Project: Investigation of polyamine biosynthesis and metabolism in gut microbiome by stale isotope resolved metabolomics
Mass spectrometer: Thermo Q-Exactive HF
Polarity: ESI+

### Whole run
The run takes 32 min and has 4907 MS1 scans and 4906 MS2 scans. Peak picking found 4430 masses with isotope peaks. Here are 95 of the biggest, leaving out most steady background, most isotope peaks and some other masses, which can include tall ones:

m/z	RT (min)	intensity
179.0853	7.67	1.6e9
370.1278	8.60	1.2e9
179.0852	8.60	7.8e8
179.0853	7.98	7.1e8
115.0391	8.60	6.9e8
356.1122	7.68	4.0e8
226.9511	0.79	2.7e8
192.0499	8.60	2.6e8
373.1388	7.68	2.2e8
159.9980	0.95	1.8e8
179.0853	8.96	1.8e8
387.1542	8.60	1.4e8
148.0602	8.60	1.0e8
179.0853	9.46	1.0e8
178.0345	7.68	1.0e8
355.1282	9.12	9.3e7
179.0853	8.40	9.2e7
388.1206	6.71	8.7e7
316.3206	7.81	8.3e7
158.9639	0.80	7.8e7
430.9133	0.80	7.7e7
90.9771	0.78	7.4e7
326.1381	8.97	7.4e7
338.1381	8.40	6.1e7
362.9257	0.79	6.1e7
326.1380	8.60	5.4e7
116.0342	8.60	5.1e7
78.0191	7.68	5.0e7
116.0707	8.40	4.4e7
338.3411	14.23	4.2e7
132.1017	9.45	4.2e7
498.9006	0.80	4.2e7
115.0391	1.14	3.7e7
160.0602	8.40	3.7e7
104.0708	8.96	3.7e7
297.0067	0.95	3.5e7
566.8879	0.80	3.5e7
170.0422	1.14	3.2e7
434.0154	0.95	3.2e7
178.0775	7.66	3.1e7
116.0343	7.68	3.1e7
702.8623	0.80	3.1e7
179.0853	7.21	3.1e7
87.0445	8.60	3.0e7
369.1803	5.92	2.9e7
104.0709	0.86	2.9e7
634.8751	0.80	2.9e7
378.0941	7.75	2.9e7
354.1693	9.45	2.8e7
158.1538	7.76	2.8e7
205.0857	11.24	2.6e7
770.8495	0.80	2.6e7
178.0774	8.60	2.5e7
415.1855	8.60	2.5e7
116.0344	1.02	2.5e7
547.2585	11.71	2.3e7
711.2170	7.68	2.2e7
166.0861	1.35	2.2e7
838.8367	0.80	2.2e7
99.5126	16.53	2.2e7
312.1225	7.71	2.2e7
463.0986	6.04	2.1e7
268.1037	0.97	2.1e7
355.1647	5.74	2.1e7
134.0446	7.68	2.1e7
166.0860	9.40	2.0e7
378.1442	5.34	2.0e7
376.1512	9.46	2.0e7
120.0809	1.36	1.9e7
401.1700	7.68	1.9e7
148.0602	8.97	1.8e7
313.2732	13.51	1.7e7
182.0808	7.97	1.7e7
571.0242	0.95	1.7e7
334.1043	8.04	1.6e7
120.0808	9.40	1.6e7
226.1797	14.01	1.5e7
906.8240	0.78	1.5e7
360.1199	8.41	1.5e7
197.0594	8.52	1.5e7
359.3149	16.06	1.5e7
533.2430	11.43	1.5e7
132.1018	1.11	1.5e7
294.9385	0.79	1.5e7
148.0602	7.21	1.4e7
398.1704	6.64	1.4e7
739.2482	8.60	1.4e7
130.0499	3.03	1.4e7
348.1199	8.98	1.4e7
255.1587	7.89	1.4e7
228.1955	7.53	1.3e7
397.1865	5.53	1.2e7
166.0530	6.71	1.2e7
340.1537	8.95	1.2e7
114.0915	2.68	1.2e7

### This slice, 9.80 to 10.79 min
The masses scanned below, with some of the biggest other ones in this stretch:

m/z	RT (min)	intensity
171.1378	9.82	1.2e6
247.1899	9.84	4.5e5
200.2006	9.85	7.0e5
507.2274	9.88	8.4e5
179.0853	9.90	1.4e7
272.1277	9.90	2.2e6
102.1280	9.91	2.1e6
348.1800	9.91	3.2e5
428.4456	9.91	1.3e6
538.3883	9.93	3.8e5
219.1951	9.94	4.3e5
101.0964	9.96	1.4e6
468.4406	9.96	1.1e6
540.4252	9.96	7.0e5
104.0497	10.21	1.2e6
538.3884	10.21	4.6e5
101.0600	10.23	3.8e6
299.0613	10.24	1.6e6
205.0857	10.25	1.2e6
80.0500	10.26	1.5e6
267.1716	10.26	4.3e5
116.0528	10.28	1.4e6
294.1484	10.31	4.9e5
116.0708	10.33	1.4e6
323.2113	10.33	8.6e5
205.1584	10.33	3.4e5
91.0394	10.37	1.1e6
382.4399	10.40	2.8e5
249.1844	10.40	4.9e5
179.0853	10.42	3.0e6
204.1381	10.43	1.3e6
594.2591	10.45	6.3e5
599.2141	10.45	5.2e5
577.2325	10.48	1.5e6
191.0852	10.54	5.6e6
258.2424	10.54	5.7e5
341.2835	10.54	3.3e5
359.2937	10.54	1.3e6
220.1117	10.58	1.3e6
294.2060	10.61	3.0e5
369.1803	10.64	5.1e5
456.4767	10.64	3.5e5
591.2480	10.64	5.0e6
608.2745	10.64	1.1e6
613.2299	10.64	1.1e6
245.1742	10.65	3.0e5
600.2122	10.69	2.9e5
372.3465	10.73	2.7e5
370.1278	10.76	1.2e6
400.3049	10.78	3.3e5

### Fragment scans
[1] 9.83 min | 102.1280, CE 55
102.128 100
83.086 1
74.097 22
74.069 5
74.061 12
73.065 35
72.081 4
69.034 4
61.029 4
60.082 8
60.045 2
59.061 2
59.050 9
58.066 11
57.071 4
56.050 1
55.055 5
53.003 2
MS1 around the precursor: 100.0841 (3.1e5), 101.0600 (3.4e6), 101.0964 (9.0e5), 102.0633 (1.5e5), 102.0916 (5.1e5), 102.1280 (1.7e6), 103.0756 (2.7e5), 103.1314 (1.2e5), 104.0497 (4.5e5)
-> Ion formula probably C6H16N+.

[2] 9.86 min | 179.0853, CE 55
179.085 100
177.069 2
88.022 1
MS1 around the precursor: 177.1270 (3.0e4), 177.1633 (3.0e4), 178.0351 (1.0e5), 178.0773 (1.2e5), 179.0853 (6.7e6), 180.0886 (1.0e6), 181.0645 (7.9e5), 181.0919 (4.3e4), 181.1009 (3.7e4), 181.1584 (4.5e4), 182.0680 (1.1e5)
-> Composition C14H11+; not identified further.

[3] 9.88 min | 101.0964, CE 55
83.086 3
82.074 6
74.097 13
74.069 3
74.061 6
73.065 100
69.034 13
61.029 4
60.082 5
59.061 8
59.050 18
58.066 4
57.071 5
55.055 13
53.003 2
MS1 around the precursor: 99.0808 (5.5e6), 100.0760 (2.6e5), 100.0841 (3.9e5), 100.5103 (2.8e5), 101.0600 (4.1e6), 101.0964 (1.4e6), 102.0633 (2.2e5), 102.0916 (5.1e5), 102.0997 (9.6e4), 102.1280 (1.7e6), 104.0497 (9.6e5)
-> Ion formula probably C6H13O+. The spectrum may be mixed.
Possible structures for C6H12O [M+H]+ (probability): 2-ethyl-2-methylcyclopropan-1-ol, CCC1(C)CC1O 9%; 2-Methylpentanal, CCCC(C)C=O 8%; 2-Hexanone, CCCCC(C)=O 7%; 1-ethoxy-2-methylcyclopropane, CCOC1CC1C 5%; none of these 71%
Fragment ions: 73.065: C4H9O+ (C2H4 lost); 59.050: C3H7O+ (C3H6 lost); 57.071: C4H9+ (C2H4O lost); 55.055: C4H7+ (C2H6O lost)

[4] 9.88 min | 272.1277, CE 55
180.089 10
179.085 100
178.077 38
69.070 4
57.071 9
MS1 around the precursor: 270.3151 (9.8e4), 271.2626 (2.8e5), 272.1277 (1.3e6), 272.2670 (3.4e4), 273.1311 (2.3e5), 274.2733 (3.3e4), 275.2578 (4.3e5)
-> Ion C16H18NO3+, likely [M+NH4]+ of C16H14O3; structure open. Likely class: Fluorenes.
Possible structures for C16H14O3 [M+NH4]+ (probability): O-methoxycarbonyl-(9H-fluoren-9-yl)methanol, COC(=O)OCC1c2ccccc2-c2ccccc21 27%; 9H-fluoren-9-ylmethyl 2-hydroxyacetate, O=C(CO)OCC1c2ccccc2-c2ccccc21 5%; CC(=O)OOCC1c2ccccc2-c2ccccc21 (in silico) 3%; none of these 65%
Fragment ions: 179.085: C14H11+ (C2H7NO3 lost); 178.077: C14H10+•; 57.071: C4H9+

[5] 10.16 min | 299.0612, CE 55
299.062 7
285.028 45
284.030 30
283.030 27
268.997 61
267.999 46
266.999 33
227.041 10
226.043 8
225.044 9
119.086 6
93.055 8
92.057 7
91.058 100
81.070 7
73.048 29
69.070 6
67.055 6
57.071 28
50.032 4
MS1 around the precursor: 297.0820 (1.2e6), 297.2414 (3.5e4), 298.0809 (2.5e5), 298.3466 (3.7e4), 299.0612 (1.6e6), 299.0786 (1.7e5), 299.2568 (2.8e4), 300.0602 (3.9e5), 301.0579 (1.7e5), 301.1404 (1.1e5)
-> By mass alone: 93.055 C3H9O3+, 81.070 C6H9+, 69.070 C5H9+. No formula scored well. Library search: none.

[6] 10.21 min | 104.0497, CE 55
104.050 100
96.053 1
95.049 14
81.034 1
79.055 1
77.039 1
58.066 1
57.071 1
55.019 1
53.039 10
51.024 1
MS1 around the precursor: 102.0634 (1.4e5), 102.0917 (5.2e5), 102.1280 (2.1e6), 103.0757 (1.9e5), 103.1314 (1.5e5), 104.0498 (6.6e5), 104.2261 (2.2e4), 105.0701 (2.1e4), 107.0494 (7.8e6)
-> Composition C7H6N+; not identified further.

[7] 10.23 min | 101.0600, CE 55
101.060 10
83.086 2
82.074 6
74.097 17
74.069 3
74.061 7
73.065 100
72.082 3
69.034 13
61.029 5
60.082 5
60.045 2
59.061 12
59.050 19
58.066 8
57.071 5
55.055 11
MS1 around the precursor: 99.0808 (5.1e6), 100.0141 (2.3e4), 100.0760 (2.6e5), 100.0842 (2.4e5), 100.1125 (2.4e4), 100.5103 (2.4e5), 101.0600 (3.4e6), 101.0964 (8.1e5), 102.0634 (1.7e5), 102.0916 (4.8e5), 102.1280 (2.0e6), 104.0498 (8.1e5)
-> Ion formula probably C5H9O2+.
Possible structures for C5H8O2 [M+H]+ (probability): Acetylacetone, CC(=O)CC(C)=O 29%; none of these 71%
Fragment ions: 101.060: C5H9O2+ precursor; 73.065: C4H9O+ (CO lost); 69.034: C4H5O+ (CH4O lost); 61.029: C2H5O2+ (C3H4 lost); 59.050: C3H7O+ (C2H2O lost); 57.071: C4H9+ (CO2 lost); 55.055: C4H7+ (CH2O2 lost)

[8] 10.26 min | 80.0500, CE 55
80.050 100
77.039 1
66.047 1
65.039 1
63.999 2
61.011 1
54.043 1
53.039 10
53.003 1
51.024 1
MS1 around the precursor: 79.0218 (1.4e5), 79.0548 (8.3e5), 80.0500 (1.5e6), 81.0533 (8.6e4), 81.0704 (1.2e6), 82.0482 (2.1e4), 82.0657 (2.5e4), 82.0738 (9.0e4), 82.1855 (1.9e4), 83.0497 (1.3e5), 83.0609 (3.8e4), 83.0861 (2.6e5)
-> Mass differences fit HCN to 53.039. No formula scored well. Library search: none.

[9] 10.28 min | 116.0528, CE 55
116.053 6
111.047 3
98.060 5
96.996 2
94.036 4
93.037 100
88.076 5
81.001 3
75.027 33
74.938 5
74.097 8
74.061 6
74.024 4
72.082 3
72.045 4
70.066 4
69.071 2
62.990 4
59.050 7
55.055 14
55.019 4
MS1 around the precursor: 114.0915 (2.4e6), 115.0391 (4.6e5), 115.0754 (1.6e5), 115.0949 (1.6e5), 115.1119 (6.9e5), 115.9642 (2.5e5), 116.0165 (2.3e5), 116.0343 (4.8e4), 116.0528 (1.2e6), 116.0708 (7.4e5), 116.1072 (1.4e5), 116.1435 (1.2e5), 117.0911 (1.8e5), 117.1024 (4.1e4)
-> Ion formula probably C5H10NS+. Some main peaks are unassigned, so the spectrum may be mixed. The spectrum may be mixed.

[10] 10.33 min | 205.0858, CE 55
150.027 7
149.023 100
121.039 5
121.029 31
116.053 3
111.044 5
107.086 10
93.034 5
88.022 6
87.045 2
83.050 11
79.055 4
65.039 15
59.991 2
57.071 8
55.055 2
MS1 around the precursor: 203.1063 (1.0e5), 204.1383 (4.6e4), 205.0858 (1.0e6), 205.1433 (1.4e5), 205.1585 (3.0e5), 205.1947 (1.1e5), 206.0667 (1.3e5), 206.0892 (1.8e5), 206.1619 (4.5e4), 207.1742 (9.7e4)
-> Likely Monobutyl phthalate, CCCCOC(=O)c1ccccc1C(=O)O or a close isomer (C12H14O4, [M+H-H2O]+). Likely class: Benzene and substituted derivatives.
Possible structures for C12H14O4 [M+H-H2O]+ (probability): Monobutyl phthalate, CCCCOC(=O)c1ccccc1C(=O)O 45%; none of these 55%
Fragment ions: 149.023: C8H5O3+ (C4H8 lost); 121.029: C7H5O2+ (C5H8O lost); 111.044: C6H7O2+ (C6H6O lost); 107.086: C8H11+ (C4H2O3 lost); 93.034: C6H5O+ (C6H8O2 lost); 83.050: C5H7O+ (C7H6O2 lost); 65.039: C5H5+ (C7H8O3 lost); 57.071: C4H9+ (C8H4O3 lost)

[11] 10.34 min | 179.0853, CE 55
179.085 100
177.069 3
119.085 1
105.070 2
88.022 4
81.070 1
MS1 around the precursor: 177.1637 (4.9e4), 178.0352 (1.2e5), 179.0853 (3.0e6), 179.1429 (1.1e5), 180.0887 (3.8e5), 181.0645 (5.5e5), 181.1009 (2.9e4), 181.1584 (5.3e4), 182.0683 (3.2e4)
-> Composition C14H11+; not identified further.

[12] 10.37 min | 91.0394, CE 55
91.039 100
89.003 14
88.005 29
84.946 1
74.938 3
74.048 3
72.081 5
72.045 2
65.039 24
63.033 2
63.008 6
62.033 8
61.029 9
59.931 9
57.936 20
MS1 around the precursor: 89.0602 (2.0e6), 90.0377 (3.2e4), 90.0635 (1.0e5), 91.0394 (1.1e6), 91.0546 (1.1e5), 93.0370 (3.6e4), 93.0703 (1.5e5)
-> Mass differences fit C2H4 to 63.008, CH2O to 61.029. No formula scored well. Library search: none.

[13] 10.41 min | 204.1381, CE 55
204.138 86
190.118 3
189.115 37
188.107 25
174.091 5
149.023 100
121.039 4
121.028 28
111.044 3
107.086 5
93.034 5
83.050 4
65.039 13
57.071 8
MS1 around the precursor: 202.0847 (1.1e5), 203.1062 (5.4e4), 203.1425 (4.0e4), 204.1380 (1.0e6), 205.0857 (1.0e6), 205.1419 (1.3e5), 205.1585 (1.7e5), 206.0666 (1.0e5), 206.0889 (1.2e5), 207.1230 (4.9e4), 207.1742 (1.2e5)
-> Ion formula probably C13H18NO+.

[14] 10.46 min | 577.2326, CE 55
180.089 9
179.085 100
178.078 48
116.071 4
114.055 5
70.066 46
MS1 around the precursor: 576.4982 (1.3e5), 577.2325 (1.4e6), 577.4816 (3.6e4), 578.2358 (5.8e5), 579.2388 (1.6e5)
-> [M+H]+ of C35H32N2O6; best candidate, uncertain: 2,5-bis(9H-fluoren-9-ylmethoxycarbonylamino)pentanoic acid, O=C(NCCCC(NC(=O)OCC1c2ccccc2-c2ccccc21)C(=O)O)OCC1c2ccccc2-c2ccccc21. Likely class: Fluorenes.
Possible structures for C35H32N2O6 [M+H]+ (probability): 2,5-bis(9H-fluoren-9-ylmethoxycarbonylamino)pentanoic acid, O=C(NCCCC(NC(=O)OCC1c2ccccc2-c2ccccc21)C(=O)O)OCC1c2ccccc2-c2ccccc21 68%; NCCCC(C(=O)O)N(C(=O)OCC1c2ccccc2-c2ccccc21)C(=O)OCC1c2ccccc2-c2ccccc21 3%; none of these 29%
Fragment ions: 179.085: C14H11+; 178.078: C14H10+•; 116.071: C5H10NO2+; 114.055: C5H8NO2+; 70.066: C4H8N+

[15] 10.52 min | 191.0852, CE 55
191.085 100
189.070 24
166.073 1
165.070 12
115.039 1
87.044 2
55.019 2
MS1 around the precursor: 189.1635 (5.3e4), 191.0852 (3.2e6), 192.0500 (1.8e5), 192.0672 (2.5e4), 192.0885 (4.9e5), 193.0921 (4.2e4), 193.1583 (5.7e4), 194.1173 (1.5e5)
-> Composition C15H11+; not identified further.

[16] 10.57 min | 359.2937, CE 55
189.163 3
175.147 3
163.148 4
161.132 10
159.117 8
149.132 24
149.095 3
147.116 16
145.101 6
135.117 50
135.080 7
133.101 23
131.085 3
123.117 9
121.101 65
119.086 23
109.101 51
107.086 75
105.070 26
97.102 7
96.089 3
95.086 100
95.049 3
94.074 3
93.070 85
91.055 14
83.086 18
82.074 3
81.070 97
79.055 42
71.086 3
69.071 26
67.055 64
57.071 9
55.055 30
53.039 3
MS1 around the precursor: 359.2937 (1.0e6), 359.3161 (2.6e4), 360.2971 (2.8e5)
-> [M+H-H2O]+ of C24H40O3; best candidate, uncertain: Lithocholic acid, CC(CCC(=O)O)C1CCC2C3CCC4CC(O)CCC4(C)C3CCC12C. Likely class: Steroids and steroid derivatives.
Possible structures for C24H40O3 [M+H-H2O]+ (probability): Lithocholic acid, CC(CCC(=O)O)C1CCC2C3CCC4CC(O)CCC4(C)C3CCC12C 59%; CC(CCC(=O)O)C1CCC2C3CCC4CCCC(O)C4(C)C3CCC12C 4%; 7alpha-Hydroxy-5beta-cholan-24-oic Acid, CC(CCC(=O)O)C1CCC2C3C(O)CC4CCCCC4(C)C3CCC12C 3%; none of these 34%
Fragment ions: 161.132: C12H17+ (C12H22O2 lost); 159.117: C12H15+; 149.132: C11H17+; 147.116: C11H15+; 145.101: C11H13+; 135.117: C10H15+; 135.080: C9H11O+; 133.101: C10H13+; 123.117: C9H15+; 121.101: C9H13+; 119.086: C9H11+; 109.101: C8H13+; 107.086: C8H11+; 105.070: C8H9+; 97.102: C7H13+; 95.086: C7H11+; 93.070: C7H9+; 91.055: C7H7+; 83.086: C6H11+; 81.070: C6H9+; 79.055: C6H7+; 69.071: C5H9+; 67.055: C5H7+; 57.071: C4H9+; 55.055: C4H7+

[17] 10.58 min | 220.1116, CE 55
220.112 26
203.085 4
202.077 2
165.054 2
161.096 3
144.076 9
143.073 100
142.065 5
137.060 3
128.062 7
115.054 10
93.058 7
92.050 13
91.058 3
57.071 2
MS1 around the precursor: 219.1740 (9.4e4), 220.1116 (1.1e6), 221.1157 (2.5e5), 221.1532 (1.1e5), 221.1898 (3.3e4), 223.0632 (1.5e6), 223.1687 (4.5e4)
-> [M+H]+ of C16H13N; best candidate, uncertain: N-Phenyl-1-naphthylamine, c1ccc(Nc2cccc3ccccc23)cc1. Likely class: Naphthalenes.
Possible structures for C16H13N [M+H]+ (probability): N-Phenyl-1-naphthylamine, c1ccc(Nc2cccc3ccccc23)cc1 57%; N-Phenyl-2-naphthylamine, c1ccc(Nc2ccc3ccccc3c2)cc1 28%; C1=CC(=CNc2ccc3ccccc3c2)C=C1 4%; none of these 11%
Fragment ions: 220.112: C16H14N+ precursor; 143.073: C10H9N+•; 142.065: C10H8N+ (C6H6 lost); 115.054: C9H7+ (C7H7N lost); 92.050: C6H6N+ (C10H8 lost)

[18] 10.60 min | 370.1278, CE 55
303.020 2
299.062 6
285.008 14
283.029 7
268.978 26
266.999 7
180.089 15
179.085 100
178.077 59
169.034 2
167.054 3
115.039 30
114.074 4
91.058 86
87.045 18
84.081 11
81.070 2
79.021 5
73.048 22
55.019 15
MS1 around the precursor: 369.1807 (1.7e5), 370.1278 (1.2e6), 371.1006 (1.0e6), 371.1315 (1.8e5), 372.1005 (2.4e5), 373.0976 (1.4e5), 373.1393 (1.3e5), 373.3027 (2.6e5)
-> By mass alone: 115.039 C5H7O3+, 87.045 C4H7O2+, 84.081 C5H10N+. No formula scored well. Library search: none.

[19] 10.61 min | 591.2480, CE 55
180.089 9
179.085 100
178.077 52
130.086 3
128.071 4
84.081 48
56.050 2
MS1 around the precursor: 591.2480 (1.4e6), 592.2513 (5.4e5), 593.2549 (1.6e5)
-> Ion C36H35N2O6+, likely [M+H]+ of C36H34N2O6; structure open. Likely class: Fluorenes.
Possible structures for C36H34N2O6 [M+H]+ (probability): Fmoc-Lys(Fmoc)-OH, O=C(NCCCCC(NC(=O)OCC1c2ccccc2-c2ccccc21)C(=O)O)OCC1c2ccccc2-c2ccccc21 50%; CC(CCCNC(=O)OCC1c2ccccc2-c2ccccc21)(NC(=O)OCC1c2ccccc2-c2ccccc21)C(=O)O 8%; NCCCCC(NC(=O)OCC1c2ccccc2-c2ccccc21)C(=O)OC(=O)OCC1c2ccccc2-c2ccccc21 4%; NCCCCC(C(=O)O)N(C(=O)OCC1c2ccccc2-c2ccccc21)C(=O)OCC1c2ccccc2-c2ccccc21 4%; none of these 34%
Fragment ions: 179.085: C14H11+; 178.077: C14H10+•; 84.081: C5H10N+

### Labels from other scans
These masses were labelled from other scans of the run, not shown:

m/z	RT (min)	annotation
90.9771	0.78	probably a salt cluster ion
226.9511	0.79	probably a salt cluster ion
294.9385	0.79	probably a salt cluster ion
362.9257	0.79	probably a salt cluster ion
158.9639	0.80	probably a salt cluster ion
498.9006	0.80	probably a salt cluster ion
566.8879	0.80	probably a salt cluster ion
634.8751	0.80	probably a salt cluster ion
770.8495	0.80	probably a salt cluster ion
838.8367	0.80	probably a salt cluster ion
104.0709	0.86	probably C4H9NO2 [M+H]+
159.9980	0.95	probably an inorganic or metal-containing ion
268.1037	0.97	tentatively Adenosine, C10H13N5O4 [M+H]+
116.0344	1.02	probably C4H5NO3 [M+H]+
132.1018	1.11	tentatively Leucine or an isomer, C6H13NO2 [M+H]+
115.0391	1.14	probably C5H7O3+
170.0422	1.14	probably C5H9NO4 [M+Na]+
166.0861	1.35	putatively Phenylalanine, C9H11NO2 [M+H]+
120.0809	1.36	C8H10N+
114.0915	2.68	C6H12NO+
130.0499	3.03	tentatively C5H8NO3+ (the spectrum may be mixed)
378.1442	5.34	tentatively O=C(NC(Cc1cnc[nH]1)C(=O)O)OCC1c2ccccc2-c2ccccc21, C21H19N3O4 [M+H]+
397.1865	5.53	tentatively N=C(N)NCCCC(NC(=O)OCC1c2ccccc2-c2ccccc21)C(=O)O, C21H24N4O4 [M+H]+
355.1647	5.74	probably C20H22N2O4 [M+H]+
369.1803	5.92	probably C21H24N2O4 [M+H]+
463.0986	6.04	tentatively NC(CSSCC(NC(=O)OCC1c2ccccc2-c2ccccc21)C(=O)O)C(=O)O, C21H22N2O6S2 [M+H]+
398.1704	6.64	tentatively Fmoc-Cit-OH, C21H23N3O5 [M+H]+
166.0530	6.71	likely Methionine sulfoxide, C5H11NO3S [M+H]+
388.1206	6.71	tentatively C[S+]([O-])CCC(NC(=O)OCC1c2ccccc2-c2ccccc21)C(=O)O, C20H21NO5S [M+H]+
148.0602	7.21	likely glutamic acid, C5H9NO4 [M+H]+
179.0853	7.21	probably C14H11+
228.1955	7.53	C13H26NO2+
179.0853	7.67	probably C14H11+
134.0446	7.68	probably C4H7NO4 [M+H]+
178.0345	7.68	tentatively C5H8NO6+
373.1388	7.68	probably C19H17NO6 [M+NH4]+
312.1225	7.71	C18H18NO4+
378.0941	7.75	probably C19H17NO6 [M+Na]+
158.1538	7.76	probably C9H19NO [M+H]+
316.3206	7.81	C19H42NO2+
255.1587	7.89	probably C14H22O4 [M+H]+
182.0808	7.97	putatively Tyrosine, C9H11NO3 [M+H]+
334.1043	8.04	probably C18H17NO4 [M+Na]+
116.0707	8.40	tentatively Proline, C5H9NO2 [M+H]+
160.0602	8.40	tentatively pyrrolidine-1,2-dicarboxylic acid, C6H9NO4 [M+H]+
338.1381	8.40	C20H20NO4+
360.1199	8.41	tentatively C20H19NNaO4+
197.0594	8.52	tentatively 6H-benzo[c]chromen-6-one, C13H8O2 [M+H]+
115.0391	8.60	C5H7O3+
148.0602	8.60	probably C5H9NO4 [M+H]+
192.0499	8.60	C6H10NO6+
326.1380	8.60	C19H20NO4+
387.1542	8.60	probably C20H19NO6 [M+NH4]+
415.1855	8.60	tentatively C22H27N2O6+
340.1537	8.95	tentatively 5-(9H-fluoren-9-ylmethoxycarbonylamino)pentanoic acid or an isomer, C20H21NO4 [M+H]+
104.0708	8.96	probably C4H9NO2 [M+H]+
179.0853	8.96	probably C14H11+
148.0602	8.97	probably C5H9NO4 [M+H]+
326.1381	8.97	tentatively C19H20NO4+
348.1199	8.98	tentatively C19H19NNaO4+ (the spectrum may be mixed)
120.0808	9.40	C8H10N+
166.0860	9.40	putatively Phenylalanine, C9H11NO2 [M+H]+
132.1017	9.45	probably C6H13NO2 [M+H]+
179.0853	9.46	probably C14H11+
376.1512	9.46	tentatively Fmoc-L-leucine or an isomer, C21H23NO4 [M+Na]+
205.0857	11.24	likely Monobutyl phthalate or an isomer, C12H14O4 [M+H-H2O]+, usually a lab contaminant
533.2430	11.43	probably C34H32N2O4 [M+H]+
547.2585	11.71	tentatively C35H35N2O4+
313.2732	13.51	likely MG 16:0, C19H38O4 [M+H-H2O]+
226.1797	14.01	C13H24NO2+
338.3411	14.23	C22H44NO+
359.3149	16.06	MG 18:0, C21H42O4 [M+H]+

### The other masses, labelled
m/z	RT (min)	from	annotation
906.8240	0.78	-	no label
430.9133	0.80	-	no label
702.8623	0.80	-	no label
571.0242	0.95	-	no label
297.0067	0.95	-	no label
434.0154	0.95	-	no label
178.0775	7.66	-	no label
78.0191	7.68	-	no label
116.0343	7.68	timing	probably [M+H-H2O]+ of the molecule that gives 134.0446 (C4H7NO4)
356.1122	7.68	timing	probably [M+H]+ of the molecule that gives 373.1388 (C19H17NO6)
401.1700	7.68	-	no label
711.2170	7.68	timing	probably [2M+H]+ of the molecule that gives 373.1388 (C19H17NO6)
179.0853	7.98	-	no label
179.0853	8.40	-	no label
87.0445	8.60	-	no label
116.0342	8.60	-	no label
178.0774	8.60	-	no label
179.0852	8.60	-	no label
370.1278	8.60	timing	probably [M+H]+ of the molecule that gives 387.1542 (C20H19NO6)
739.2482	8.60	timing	probably [2M+H]+ of the molecule that gives 387.1542 (C20H19NO6)
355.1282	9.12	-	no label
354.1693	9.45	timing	probably [M+H]+ of the molecule that gives 376.1512 (tentatively Fmoc-L-leucine or an isomer)
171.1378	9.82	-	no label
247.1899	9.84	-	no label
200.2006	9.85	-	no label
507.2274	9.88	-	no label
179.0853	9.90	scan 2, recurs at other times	probably C14H11+ (perhaps background, or a peak's tail)
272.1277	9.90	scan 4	probably C16H14O3 [M+NH4]+
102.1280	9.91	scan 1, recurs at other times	tentatively C6H16N+ (perhaps background, or a peak's tail)
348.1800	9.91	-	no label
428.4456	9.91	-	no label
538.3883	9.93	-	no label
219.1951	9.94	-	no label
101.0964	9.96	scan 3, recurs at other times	tentatively C6H13O+ (the spectrum may be mixed) (perhaps background, or a peak's tail)
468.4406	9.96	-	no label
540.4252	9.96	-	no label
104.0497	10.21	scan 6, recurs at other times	probably C7H6N+ (perhaps background, or a peak's tail)
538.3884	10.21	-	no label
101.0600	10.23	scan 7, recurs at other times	tentatively C5H9O2+ (perhaps background, or a peak's tail)
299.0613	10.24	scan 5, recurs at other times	no label (perhaps background, or a peak's tail)
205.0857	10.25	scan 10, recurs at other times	likely Monobutyl phthalate or an isomer, C12H14O4 [M+H-H2O]+, usually a lab contaminant (perhaps background, or a peak's tail)
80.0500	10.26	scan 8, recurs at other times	no label (perhaps background, or a peak's tail)
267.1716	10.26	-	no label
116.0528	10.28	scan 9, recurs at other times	tentatively C5H10NS+ (the spectrum may be mixed) (perhaps background, or a peak's tail)
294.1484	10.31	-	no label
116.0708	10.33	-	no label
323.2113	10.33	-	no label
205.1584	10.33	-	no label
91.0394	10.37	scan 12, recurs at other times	no label (perhaps background, or a peak's tail)
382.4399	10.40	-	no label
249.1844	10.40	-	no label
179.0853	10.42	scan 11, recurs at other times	probably C14H11+ (perhaps background, or a peak's tail)
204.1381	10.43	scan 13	tentatively C13H18NO+
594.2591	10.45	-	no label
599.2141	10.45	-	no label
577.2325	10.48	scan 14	tentatively 2,5-bis(9H-fluoren-9-ylmethoxycarbonylamino)pentanoic acid, C35H32N2O6 [M+H]+
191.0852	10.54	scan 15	probably C15H11+
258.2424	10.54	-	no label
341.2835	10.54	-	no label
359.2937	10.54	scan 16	tentatively Lithocholic acid, C24H40O3 [M+H-H2O]+
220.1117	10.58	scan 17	tentatively N-Phenyl-1-naphthylamine, C16H13N [M+H]+, usually a lab contaminant
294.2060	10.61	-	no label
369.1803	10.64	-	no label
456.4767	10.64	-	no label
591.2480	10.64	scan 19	probably C36H34N2O6 [M+H]+
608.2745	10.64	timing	probably [M+NH4]+ of the molecule that gives 591.2480 (C36H34N2O6)
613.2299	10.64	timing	probably [M+Na]+ of the molecule that gives 591.2480 (C36H34N2O6)
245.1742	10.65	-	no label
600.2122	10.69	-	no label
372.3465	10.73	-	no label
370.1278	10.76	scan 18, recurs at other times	no label (perhaps background, or a peak's tail)
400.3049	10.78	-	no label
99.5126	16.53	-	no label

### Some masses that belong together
- At 7.68 min, 3 masses probably come from one molecule, C19H17NO6: 373.1388 [M+NH4]+, 356.1122 [M+H]+ and 711.2170 [2M+H]+.
- At 7.68 min, 2 masses probably come from one molecule, C4H7NO4: 134.0446 [M+H]+ and 116.0343 [M+H-H2O]+.
- At 8.60 min, 3 masses probably come from one molecule, C20H19NO6: 387.1542 [M+NH4]+, 370.1278 [M+H]+ and 739.2482 [2M+H]+.
- At 9.46 min, 2 masses probably come from one molecule, tentatively Fmoc-L-leucine or an isomer (C21H23NO4): 376.1512 [M+Na]+ and 354.1693 [M+H]+.
- At 10.64 min, 3 masses probably come from one molecule, C36H34N2O6: 591.2480 [M+H]+, 613.2299 [M+Na]+ and 608.2745 [M+NH4]+.